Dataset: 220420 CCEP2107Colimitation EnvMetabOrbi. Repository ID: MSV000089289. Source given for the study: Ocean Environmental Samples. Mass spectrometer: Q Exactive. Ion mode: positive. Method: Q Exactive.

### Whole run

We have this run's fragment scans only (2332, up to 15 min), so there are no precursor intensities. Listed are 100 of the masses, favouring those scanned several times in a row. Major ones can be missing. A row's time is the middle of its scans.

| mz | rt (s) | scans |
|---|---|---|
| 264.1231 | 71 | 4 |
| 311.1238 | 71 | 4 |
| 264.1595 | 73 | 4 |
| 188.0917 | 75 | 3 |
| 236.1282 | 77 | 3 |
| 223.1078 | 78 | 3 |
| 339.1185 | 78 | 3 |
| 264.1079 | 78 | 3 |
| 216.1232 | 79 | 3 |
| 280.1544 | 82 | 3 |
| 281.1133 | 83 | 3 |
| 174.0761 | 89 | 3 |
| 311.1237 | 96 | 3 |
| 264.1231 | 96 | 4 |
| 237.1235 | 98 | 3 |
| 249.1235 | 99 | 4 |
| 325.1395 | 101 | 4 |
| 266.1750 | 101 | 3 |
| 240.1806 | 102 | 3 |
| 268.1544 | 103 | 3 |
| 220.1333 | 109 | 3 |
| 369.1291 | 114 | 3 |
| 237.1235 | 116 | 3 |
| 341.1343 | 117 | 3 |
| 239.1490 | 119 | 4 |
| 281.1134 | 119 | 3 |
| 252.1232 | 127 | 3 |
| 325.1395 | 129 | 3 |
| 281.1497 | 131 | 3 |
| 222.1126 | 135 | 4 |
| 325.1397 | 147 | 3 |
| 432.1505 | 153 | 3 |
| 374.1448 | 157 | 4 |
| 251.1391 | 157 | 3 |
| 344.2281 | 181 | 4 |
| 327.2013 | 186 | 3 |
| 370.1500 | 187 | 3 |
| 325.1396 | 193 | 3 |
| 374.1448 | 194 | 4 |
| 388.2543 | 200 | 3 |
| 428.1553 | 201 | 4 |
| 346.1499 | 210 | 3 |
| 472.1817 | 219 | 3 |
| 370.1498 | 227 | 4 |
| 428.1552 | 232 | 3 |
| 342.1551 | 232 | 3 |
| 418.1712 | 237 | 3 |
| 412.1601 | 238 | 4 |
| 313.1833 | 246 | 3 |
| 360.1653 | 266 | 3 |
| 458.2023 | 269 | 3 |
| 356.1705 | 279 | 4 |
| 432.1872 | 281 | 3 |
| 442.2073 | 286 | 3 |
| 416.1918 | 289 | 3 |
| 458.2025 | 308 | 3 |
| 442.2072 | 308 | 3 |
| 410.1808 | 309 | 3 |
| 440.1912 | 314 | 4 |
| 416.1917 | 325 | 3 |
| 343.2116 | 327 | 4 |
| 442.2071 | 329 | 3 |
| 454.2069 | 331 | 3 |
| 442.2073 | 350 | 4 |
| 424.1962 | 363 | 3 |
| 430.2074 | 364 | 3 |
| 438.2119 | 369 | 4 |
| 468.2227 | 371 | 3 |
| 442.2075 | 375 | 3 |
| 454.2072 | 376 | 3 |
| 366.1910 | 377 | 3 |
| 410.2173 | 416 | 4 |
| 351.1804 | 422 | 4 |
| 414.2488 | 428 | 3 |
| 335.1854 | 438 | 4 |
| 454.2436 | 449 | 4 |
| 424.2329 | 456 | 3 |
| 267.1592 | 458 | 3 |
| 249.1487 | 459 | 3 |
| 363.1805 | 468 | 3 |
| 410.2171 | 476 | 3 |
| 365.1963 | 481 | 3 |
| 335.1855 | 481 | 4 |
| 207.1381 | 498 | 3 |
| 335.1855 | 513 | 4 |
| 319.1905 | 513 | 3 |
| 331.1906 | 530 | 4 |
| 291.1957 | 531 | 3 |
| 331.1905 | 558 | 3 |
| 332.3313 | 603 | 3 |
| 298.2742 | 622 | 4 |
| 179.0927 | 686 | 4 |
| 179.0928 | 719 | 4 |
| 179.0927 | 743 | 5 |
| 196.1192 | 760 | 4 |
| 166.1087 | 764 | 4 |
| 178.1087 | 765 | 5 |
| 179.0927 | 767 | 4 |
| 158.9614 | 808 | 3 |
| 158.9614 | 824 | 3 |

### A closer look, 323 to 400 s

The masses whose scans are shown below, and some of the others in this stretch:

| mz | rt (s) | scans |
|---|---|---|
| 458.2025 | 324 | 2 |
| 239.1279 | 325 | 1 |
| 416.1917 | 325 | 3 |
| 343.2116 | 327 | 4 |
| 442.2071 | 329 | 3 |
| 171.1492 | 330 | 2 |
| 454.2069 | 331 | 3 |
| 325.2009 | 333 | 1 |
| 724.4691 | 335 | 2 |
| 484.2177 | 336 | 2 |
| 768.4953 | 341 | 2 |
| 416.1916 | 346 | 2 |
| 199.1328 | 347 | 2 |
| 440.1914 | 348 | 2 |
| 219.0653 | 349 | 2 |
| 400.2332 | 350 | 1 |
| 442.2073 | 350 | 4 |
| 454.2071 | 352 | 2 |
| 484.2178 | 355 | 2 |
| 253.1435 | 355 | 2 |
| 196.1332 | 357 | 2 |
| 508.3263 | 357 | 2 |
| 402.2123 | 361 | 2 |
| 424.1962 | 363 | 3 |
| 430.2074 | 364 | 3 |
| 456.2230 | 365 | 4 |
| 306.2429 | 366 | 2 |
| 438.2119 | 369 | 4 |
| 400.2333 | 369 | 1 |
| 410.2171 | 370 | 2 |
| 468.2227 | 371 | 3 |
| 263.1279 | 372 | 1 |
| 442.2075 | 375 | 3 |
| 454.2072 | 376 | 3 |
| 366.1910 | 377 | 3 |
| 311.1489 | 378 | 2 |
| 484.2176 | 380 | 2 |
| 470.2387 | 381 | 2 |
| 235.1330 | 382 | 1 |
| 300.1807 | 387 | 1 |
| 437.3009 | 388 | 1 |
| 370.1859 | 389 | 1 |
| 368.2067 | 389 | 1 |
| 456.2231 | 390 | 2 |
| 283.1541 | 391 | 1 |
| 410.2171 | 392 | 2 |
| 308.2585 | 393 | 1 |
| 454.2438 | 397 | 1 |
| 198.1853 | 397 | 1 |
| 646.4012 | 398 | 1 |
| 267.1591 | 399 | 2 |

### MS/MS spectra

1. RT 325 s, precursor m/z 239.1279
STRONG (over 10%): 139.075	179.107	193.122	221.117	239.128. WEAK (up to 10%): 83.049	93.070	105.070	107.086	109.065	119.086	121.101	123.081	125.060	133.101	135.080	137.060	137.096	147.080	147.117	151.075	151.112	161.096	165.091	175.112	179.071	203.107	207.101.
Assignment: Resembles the [M+H-H2O]+ spectrum of artemisinin (CC1CCC2C(C)C(=O)OC3OC4(C)CCC1C32OO4, m/z 265.1434); the precursor differs by -C2H2. That gives C13H19O4+. The scaffold is a hypothesis.
Peaks: m/z 239.128 precursor; m/z 221.117 C13H17O3+ loss of H2O; m/z 207.101 C12H15O3+ loss of CH4O; m/z 203.107 C13H15O2+ loss of 2 H2O; m/z 193.122 C12H17O2+ loss of CH2O2; m/z 179.107 C11H15O2+ loss of C2H4O2; m/z 175.112 C12H15O+ loss of CH2O2 + H2O; m/z 165.091 C10H13O2+ loss of C3H6O2; m/z 161.096 C11H13O+ loss of C2H6O3; m/z 151.112 C10H15O+ loss of C3H4O3; m/z 151.075 C9H11O2+ loss of C4H8O2; m/z 147.117 C11H15+ loss of C2H4O4; m/z 147.080 C10H11O+ loss of C3H8O3; m/z 139.075 C8H11O2+; m/z 137.096 C9H13O+; m/z 125.060 C7H9O2+; m/z 123.081 C8H11O+; m/z 119.086 C9H11+; m/z 109.065 C7H9O+; m/z 107.086 C8H11+; m/z 105.070 C8H9+; m/z 93.070 C7H9+; m/z 83.049 C5H7O+

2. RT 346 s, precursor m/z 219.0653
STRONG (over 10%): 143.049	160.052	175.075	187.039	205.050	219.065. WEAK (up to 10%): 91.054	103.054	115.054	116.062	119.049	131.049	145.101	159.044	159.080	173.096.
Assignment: Composition C12H11O4+; not identified further.
Peaks: m/z 219.065 precursor; m/z 205.050 C11H9O4+ loss of CH2; m/z 187.039 C11H7O3+ loss of CH4O; m/z 175.075 C11H11O2+ loss of CO2; m/z 160.052 C10H8O2+•; m/z 159.044 C10H7O2+ loss of C2H4O2; m/z 143.049 C10H7O+ loss of C2H4O3; m/z 91.054 C7H7+

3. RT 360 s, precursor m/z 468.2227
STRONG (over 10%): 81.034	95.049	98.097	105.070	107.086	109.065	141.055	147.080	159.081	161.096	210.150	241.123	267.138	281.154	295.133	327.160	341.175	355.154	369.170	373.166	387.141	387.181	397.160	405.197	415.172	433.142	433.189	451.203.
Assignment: Composition C23H34NO9+; not identified further.
Peaks: m/z 387.181 C22H27O6+; m/z 369.170 C22H25O5+; m/z 355.154 C21H23O5+; m/z 341.175 C21H25O4+; m/z 327.160 C20H23O4+; m/z 241.123 C16H17O2+; m/z 210.150 C12H20NO2+; m/z 161.096 C11H13O+; m/z 159.081 C11H11O+; m/z 147.080 C10H11O+; m/z 141.055 C7H9O3+; m/z 109.065 C7H9O+; m/z 107.086 C8H11+; m/z 105.070 C8H9+; m/z 95.049 C6H7O+; m/z 81.034 C5H5O+

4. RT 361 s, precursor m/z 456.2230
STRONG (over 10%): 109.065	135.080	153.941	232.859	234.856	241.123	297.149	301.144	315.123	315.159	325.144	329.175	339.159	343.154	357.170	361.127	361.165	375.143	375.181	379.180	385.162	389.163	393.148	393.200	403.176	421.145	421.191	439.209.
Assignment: Composition C22H34NO9+; not identified further.
Peaks: m/z 403.176 C22H27O7+ loss of 2 H2O + NH3; m/z 375.181 C21H27O6+; m/z 361.165 C20H25O6+; m/z 357.170 C21H25O5+; m/z 343.154 C20H23O5+; m/z 339.159 C21H23O4+; m/z 329.175 C20H25O4+; m/z 325.144 C20H21O4+; m/z 315.159 C19H23O4+; m/z 297.149 C19H21O3+; m/z 241.123 C16H17O2+; m/z 109.065 C7H9O+

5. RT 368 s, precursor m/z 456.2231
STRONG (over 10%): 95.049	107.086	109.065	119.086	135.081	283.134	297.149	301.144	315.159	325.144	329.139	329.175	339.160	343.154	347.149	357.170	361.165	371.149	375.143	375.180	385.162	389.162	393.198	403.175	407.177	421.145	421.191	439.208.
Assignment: Ion C22H34NO9+, likely [M+NH4]+ of C22H30O9; structure open.
Peaks: m/z 403.175 C22H27O7+ loss of 2 H2O + NH3; m/z 375.180 C21H27O6+; m/z 371.149 C21H23O6+; m/z 361.165 C20H25O6+; m/z 357.170 C21H25O5+; m/z 347.149 C19H23O6+; m/z 343.154 C20H23O5+; m/z 339.160 C21H23O4+; m/z 329.175 C20H25O4+; m/z 329.139 C19H21O5+; m/z 325.144 C20H21O4+; m/z 315.159 C19H23O4+; m/z 297.149 C19H21O3+; m/z 119.086 C9H11+; m/z 109.065 C7H9O+; m/z 107.086 C8H11+; m/z 95.049 C6H7O+

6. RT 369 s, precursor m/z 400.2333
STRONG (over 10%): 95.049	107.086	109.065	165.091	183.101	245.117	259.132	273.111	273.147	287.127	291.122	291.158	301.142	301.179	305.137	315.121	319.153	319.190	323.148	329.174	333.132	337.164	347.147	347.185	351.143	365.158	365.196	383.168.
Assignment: Ion C20H34NO7+, likely [M+NH4]+ of C20H30O7; structure open.

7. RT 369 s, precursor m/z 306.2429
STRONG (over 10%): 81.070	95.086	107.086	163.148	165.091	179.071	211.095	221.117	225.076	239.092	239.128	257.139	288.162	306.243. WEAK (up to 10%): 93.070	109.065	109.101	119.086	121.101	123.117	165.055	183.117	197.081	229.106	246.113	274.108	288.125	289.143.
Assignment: Best ion formula, uncertain: C19H32NO2+.
Peaks: m/z 306.243 precursor; m/z 165.091 C10H13O2+; m/z 163.148 C12H19+; m/z 123.117 C9H15+; m/z 119.086 C9H11+; m/z 109.101 C8H13+; m/z 109.065 C7H9O+; m/z 107.086 C8H11+; m/z 95.086 C7H11+; m/z 93.070 C7H9+; m/z 81.070 C6H9+
Ranked candidates: Dehydroepiandrosterone, CC12CCC3C(CC=C4CC(O)CCC43C)C1CCC2=O as [M+NH4]+ 0.24; CC12CCC3C(CCC4=CC(O)CCC43C)C1CCC2=O as [M+NH4]+ 0.05; 17beta-Nitro-5alpha-androstane, CC12CCCCC1CCC1C2CCC2(C)C1CCC2[N+](=O)[O-] as [M+H]+ 0.04; none of these 0.67

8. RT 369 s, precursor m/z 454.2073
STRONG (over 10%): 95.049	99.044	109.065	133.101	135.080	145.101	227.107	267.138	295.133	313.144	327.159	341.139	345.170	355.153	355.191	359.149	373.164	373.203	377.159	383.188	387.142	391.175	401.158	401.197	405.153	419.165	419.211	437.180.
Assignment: Ion C22H32NO9+, likely [M+NH4]+ of C22H28O9; structure open.
Peaks: m/z 437.180 C22H29O9+ loss of NH3; m/z 391.175 C21H27O7+ loss of CH5NO2; m/z 377.159 C20H25O7+ loss of C2H7NO2; m/z 373.164 C21H25O6+; m/z 359.149 C20H23O6+; m/z 355.153 C21H23O5+; m/z 345.170 C20H25O5+; m/z 341.139 C20H21O5+; m/z 327.159 C20H23O4+; m/z 313.144 C19H21O4+; m/z 295.133 C19H19O3+; m/z 227.107 C15H15O2+; m/z 109.065 C7H9O+; m/z 99.044 C5H7O2+; m/z 95.049 C6H7O+

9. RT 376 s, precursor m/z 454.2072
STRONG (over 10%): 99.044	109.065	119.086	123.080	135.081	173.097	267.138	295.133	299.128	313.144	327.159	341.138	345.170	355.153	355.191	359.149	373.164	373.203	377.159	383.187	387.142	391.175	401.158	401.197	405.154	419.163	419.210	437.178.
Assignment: Ion C22H32NO9+, likely [M+NH4]+ of C22H28O9; structure open.
Peaks: m/z 391.175 C21H27O7+ loss of CH5NO2; m/z 377.159 C20H25O7+ loss of C2H7NO2; m/z 373.164 C21H25O6+; m/z 359.149 C20H23O6+; m/z 355.153 C21H23O5+; m/z 345.170 C20H25O5+; m/z 341.138 C20H21O5+; m/z 327.159 C20H23O4+; m/z 313.144 C19H21O4+; m/z 295.133 C19H19O3+; m/z 173.097 C12H13O+; m/z 123.080 C8H11O+; m/z 119.086 C9H11+; m/z 109.065 C7H9O+; m/z 99.044 C5H7O2+

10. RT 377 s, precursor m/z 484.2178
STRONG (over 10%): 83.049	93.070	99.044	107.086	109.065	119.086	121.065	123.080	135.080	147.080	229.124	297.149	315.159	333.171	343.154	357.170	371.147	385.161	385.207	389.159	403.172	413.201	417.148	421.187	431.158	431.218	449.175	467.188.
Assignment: Ion C23H34NO10+, likely [M+NH4]+ of C23H30O10; structure open.
Peaks: m/z 421.187 C22H29O8+ loss of CH5NO2; m/z 389.159 C21H25O7+; m/z 357.170 C21H25O5+; m/z 343.154 C20H23O5+; m/z 333.171 C19H25O5+; m/z 315.159 C19H23O4+; m/z 229.124 C15H17O2+; m/z 147.080 C10H11O+; m/z 123.080 C8H11O+; m/z 121.065 C8H9O+; m/z 119.086 C9H11+; m/z 109.065 C7H9O+; m/z 107.086 C8H11+; m/z 99.044 C5H7O2+; m/z 93.070 C7H9+; m/z 83.049 C5H7O+

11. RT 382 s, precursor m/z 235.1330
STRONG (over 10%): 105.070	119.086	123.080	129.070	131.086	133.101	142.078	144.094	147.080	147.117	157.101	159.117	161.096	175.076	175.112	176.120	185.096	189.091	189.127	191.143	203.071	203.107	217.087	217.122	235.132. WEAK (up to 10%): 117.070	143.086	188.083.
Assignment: Composition C14H19O3+; not identified further.
Peaks: m/z 235.132 precursor; m/z 217.122 C14H17O2+ loss of H2O; m/z 203.107 C13H15O2+ loss of CH4O; m/z 191.143 C13H19O+ loss of CO2; m/z 189.127 C13H17O+ loss of CH2O2; m/z 189.091 C12H13O2+ loss of C2H6O; m/z 185.096 C13H13O+; m/z 176.120 C12H16O+•; m/z 175.112 C12H15O+ loss of C2H4O2; m/z 175.076 C11H11O2+ loss of C3H8O; m/z 161.096 C11H13O+ loss of C3H6O2; m/z 159.117 C12H15+ loss of C2H4O3; m/z 157.101 C12H13+ loss of C2H6O3; m/z 147.117 C11H15+ loss of C3H4O3; m/z 147.080 C10H11O+ loss of C4H8O2; m/z 144.094 C11H12+•; m/z 143.086 C11H11+ loss of C3H8O3; m/z 142.078 C11H10+•; m/z 131.086 C10H11+; m/z 129.070 C10H9+; m/z 123.080 C8H11O+; m/z 119.086 C9H11+; m/z 117.070 C9H9+; m/z 105.070 C8H9+

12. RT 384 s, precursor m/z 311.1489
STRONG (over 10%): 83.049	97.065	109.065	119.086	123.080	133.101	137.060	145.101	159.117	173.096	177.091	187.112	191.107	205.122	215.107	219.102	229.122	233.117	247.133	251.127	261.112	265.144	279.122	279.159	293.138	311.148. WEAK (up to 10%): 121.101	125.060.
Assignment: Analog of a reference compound (COC(=O)C1=CC(O)C23OOC1CC2(C)CCC3C(C)C); mass difference +13.9793, +O -H2. Formula C16H22O6, [M+H]+. The scaffold is a hypothesis.
Peaks: m/z 311.148 precursor; m/z 293.138 C16H21O5+ loss of H2O; m/z 279.122 C15H19O5+ loss of CH4O; m/z 265.144 C15H21O4+ loss of CH2O2; m/z 261.112 C15H17O4+; m/z 247.133 C15H19O3+ loss of CH2O2 + H2O; m/z 233.117 C14H17O3+ loss of C2H6O3; m/z 229.122 C15H17O2+; m/z 219.102 C13H15O3+ loss of C3H8O3; m/z 215.107 C14H15O2+; m/z 205.122 C13H17O2+; m/z 191.107 C12H15O2+; m/z 187.112 C13H15O+; m/z 173.096 C12H13O+; m/z 159.117 C12H15+; m/z 137.060 C8H9O2+; m/z 123.080 C8H11O+; m/z 119.086 C9H11+; m/z 109.065 C7H9O+; m/z 97.065 C6H9O+; m/z 83.049 C5H7O+

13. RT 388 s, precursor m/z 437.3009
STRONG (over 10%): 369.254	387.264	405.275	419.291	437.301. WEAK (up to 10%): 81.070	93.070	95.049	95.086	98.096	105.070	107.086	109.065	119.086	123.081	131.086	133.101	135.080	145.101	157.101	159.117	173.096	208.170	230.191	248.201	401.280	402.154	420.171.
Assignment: Ion C24H41N2O5+, likely [M+H]+ of C24H40N2O5; structure open.
Peaks: m/z 437.301 precursor; m/z 419.291 C24H39N2O4+ loss of H2O; m/z 405.275 C23H37N2O4+ loss of CH4O; m/z 401.280 C24H37N2O3+ loss of 2 H2O; m/z 387.264 C23H35N2O3+; m/z 369.254 C23H33N2O2+; m/z 248.201 C16H26NO+; m/z 230.191 C16H24N+; m/z 109.065 C7H9O+; m/z 107.086 C8H11+; m/z 98.096 C6H12N+; m/z 95.049 C6H7O+

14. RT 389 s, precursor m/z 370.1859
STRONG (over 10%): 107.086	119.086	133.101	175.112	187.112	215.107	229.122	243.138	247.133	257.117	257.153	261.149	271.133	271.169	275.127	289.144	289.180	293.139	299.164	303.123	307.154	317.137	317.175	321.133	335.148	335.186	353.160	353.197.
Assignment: Ion C18H28NO7+, likely [M+NH4]+ of C18H24O7; structure open.
Peaks: m/z 353.160 C18H25O7+ loss of NH3; m/z 321.133 C17H21O6+; m/z 307.154 C17H23O5+ loss of CH5NO2; m/z 303.123 C17H19O5+; m/z 293.139 C16H21O5+ loss of C2H7NO2; m/z 289.144 C17H21O4+; m/z 271.133 C17H19O3+; m/z 261.149 C16H21O3+; m/z 257.153 C17H21O2+; m/z 257.117 C16H17O3+; m/z 247.133 C15H19O3+; m/z 243.138 C16H19O2+; m/z 229.122 C15H17O2+; m/z 187.112 C13H15O+; m/z 175.112 C12H15O+; m/z 119.086 C9H11+; m/z 107.086 C8H11+

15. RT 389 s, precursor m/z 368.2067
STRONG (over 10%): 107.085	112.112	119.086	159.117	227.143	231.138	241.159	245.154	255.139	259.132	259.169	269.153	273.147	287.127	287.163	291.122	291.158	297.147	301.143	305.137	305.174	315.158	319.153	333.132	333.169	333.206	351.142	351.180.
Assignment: Composition C19H30NO6+; not identified further.

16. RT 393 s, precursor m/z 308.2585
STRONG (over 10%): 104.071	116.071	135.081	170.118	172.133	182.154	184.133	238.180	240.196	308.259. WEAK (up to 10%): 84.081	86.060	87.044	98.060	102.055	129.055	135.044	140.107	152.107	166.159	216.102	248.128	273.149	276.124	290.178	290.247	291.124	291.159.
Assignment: Composition C19H34NO2+; not identified further.
Peaks: m/z 308.259 precursor; m/z 290.247 C19H32NO+ loss of H2O; m/z 240.196 C14H26NO2+ loss of C5H8; m/z 238.180 C14H24NO2+ loss of C5H10; m/z 184.133 C10H18NO2+; m/z 182.154 C11H20NO+; m/z 172.133 C9H18NO2+; m/z 170.118 C9H16NO2+; m/z 166.159 C11H20N+; m/z 152.107 C9H14NO+; m/z 140.107 C8H14NO+; m/z 135.044 C8H7O2+; m/z 116.071 C5H10NO2+; m/z 104.071 C4H10NO2+; m/z 102.055 C4H8NO2+; m/z 98.060 C5H8NO+; m/z 87.044 C4H7O2+; m/z 86.060 C4H8NO+; m/z 84.081 C5H10N+

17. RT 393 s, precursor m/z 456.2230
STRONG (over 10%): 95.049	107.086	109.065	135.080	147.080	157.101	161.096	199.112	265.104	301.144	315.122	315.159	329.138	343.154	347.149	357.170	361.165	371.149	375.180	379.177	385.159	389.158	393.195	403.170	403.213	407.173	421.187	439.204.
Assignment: Ion C22H34NO9+, likely [M+NH4]+ of C22H30O9; structure open.
Peaks: m/z 375.180 C21H27O6+; m/z 371.149 C21H23O6+; m/z 361.165 C20H25O6+; m/z 357.170 C21H25O5+; m/z 347.149 C19H23O6+; m/z 343.154 C20H23O5+; m/z 329.138 C19H21O5+; m/z 315.159 C19H23O4+; m/z 199.112 C14H15O+; m/z 161.096 C11H13O+; m/z 157.101 C12H13+; m/z 147.080 C10H11O+; m/z 109.065 C7H9O+; m/z 107.086 C8H11+; m/z 95.049 C6H7O+

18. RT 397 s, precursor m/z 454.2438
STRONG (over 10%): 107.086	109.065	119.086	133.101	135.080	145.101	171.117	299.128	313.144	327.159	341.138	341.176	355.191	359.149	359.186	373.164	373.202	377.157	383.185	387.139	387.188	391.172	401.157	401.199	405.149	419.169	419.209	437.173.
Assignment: Ion C23H36NO8+, likely [M+NH4]+ of C23H32O8; structure open.
Peaks: m/z 383.185 C23H27O5+; m/z 373.202 C22H29O5+; m/z 373.164 C21H25O6+; m/z 359.186 C21H27O5+; m/z 359.149 C20H23O6+; m/z 355.191 C22H27O4+; m/z 341.176 C21H25O4+; m/z 341.138 C20H21O5+; m/z 327.159 C20H23O4+; m/z 171.117 C13H15+; m/z 119.086 C9H11+; m/z 109.065 C7H9O+; m/z 107.086 C8H11+

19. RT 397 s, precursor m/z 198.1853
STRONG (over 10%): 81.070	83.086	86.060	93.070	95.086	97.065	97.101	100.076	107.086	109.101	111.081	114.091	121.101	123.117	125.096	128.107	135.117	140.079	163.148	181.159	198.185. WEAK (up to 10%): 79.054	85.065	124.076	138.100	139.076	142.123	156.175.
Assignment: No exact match. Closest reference: 3-hydroxylauric acid, CCCCCCCCCC(O)CC(=O)O ([M+H-H2O]+ 199.1693), shifted by -0.9840 (+HN -O). That gives C12H24NO+. Most simply O replaced by NH (such as acid to amide), position undetermined.
Peaks: m/z 198.185 precursor; m/z 181.159 C12H21O+ loss of NH3; m/z 163.148 C12H19+ loss of H2O + NH3; m/z 142.123 C8H16NO+ loss of C4H8; m/z 135.117 C10H15+; m/z 128.107 C7H14NO+ loss of C5H10; m/z 125.096 C8H13O+ loss of C4H11N; m/z 123.117 C9H15+ loss of C3H9NO; m/z 114.091 C6H12NO+ loss of C6H12; m/z 111.081 C7H11O+ loss of C5H13N; m/z 109.101 C8H13+ loss of C4H11NO; m/z 107.086 C8H11+; m/z 100.076 C5H10NO+ loss of C7H14; m/z 97.101 C7H13+; m/z 97.065 C6H9O+; m/z 95.086 C7H11+; m/z 93.070 C7H9+; m/z 86.060 C4H8NO+; m/z 85.065 C5H9O+; m/z 83.086 C6H11+; m/z 81.070 C6H9+; m/z 79.054 C6H7+

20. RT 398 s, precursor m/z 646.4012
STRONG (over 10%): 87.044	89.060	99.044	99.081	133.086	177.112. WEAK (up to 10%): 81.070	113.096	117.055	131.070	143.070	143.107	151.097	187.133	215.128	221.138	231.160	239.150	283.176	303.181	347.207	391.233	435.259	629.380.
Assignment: Ion C29H60NO14+, likely [M+NH4]+ of C29H56O14; structure open. Class: Carboxylic acids and derivatives.
Peaks: m/z 347.207 C17H31O7+; m/z 187.133 C10H19O3+; m/z 177.112 C8H17O4+; m/z 143.107 C8H15O2+; m/z 99.081 C6H11O+; m/z 99.044 C5H7O2+; m/z 89.060 C4H9O2+; m/z 87.044 C4H7O2+; m/z 81.070 C6H9+
Ranked candidates for C29H56O14 [M+NH4]+: C#CCOCCOCCOCCOCCOCCOCCOCCOCCOCCOCCOCCOCCOCCO 0.21; none of these 0.79

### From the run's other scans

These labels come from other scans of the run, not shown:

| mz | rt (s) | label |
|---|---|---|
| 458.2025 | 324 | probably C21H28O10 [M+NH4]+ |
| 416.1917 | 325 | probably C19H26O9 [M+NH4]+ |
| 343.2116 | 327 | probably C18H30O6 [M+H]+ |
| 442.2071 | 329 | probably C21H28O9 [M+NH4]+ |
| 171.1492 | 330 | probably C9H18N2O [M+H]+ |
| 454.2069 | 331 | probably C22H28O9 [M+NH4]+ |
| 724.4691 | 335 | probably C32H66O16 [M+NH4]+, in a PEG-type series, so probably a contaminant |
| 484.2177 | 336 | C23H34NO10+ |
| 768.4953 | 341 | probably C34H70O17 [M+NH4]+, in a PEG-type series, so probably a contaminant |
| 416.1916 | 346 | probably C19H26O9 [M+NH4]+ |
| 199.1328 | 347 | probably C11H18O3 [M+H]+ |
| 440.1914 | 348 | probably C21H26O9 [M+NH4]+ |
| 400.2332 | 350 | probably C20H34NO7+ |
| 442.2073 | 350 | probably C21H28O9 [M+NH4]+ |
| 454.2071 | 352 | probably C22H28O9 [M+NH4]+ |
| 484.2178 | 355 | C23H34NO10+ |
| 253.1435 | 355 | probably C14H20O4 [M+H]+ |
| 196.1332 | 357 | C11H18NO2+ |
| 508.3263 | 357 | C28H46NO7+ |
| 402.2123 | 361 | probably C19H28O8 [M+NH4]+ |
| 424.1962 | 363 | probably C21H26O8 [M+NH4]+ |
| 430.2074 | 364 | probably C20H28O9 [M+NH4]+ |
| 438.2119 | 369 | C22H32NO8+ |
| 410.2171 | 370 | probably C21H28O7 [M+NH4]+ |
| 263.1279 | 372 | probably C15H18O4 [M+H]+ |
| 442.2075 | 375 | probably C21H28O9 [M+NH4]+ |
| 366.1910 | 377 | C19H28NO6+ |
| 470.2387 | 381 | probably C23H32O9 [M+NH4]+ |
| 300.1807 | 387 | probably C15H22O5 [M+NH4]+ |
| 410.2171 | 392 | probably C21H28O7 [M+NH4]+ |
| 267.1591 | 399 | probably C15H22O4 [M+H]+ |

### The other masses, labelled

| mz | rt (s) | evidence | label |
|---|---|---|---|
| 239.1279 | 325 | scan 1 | C13H19O4+ |
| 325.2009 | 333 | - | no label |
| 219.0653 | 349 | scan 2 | C12H11O4+ |
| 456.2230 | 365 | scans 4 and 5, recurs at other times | probably C22H30O9 [M+NH4]+ (perhaps background, or a peak's tail) |
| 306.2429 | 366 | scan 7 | tentatively C19H32NO2+ |
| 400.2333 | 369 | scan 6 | probably C20H30O7 [M+NH4]+ |
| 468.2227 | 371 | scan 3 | C23H34NO9+ |
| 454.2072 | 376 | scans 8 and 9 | probably C22H28O9 [M+NH4]+ |
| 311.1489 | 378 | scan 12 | probably C16H22O6 [M+H]+ |
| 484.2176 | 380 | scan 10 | probably C23H30O10 [M+NH4]+ |
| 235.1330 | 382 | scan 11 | C14H19O3+ |
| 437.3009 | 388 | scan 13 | probably C24H40N2O5 [M+H]+ |
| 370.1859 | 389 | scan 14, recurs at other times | probably C18H24O7 [M+NH4]+ (perhaps background, or a peak's tail) |
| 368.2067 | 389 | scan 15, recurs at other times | probably C19H30NO6+ (perhaps background, or a peak's tail) |
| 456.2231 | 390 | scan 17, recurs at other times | probably C22H30O9 [M+NH4]+ (perhaps background, or a peak's tail) |
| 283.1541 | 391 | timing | probably [M+H]+ of the molecule that gives 300.1807 (C15H22O5) |
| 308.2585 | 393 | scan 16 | C19H34NO2+ |
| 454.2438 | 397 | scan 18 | probably C23H32O8 [M+NH4]+ |
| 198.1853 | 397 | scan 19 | C12H24NO+ |
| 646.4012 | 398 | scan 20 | probably C29H56O14 [M+NH4]+, in a PEG-type series, so probably a contaminant |

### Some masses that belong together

- At 387 s, 2 masses probably come from one molecule, C15H22O5: 300.1807 [M+NH4]+ and 283.1541 [M+H]+.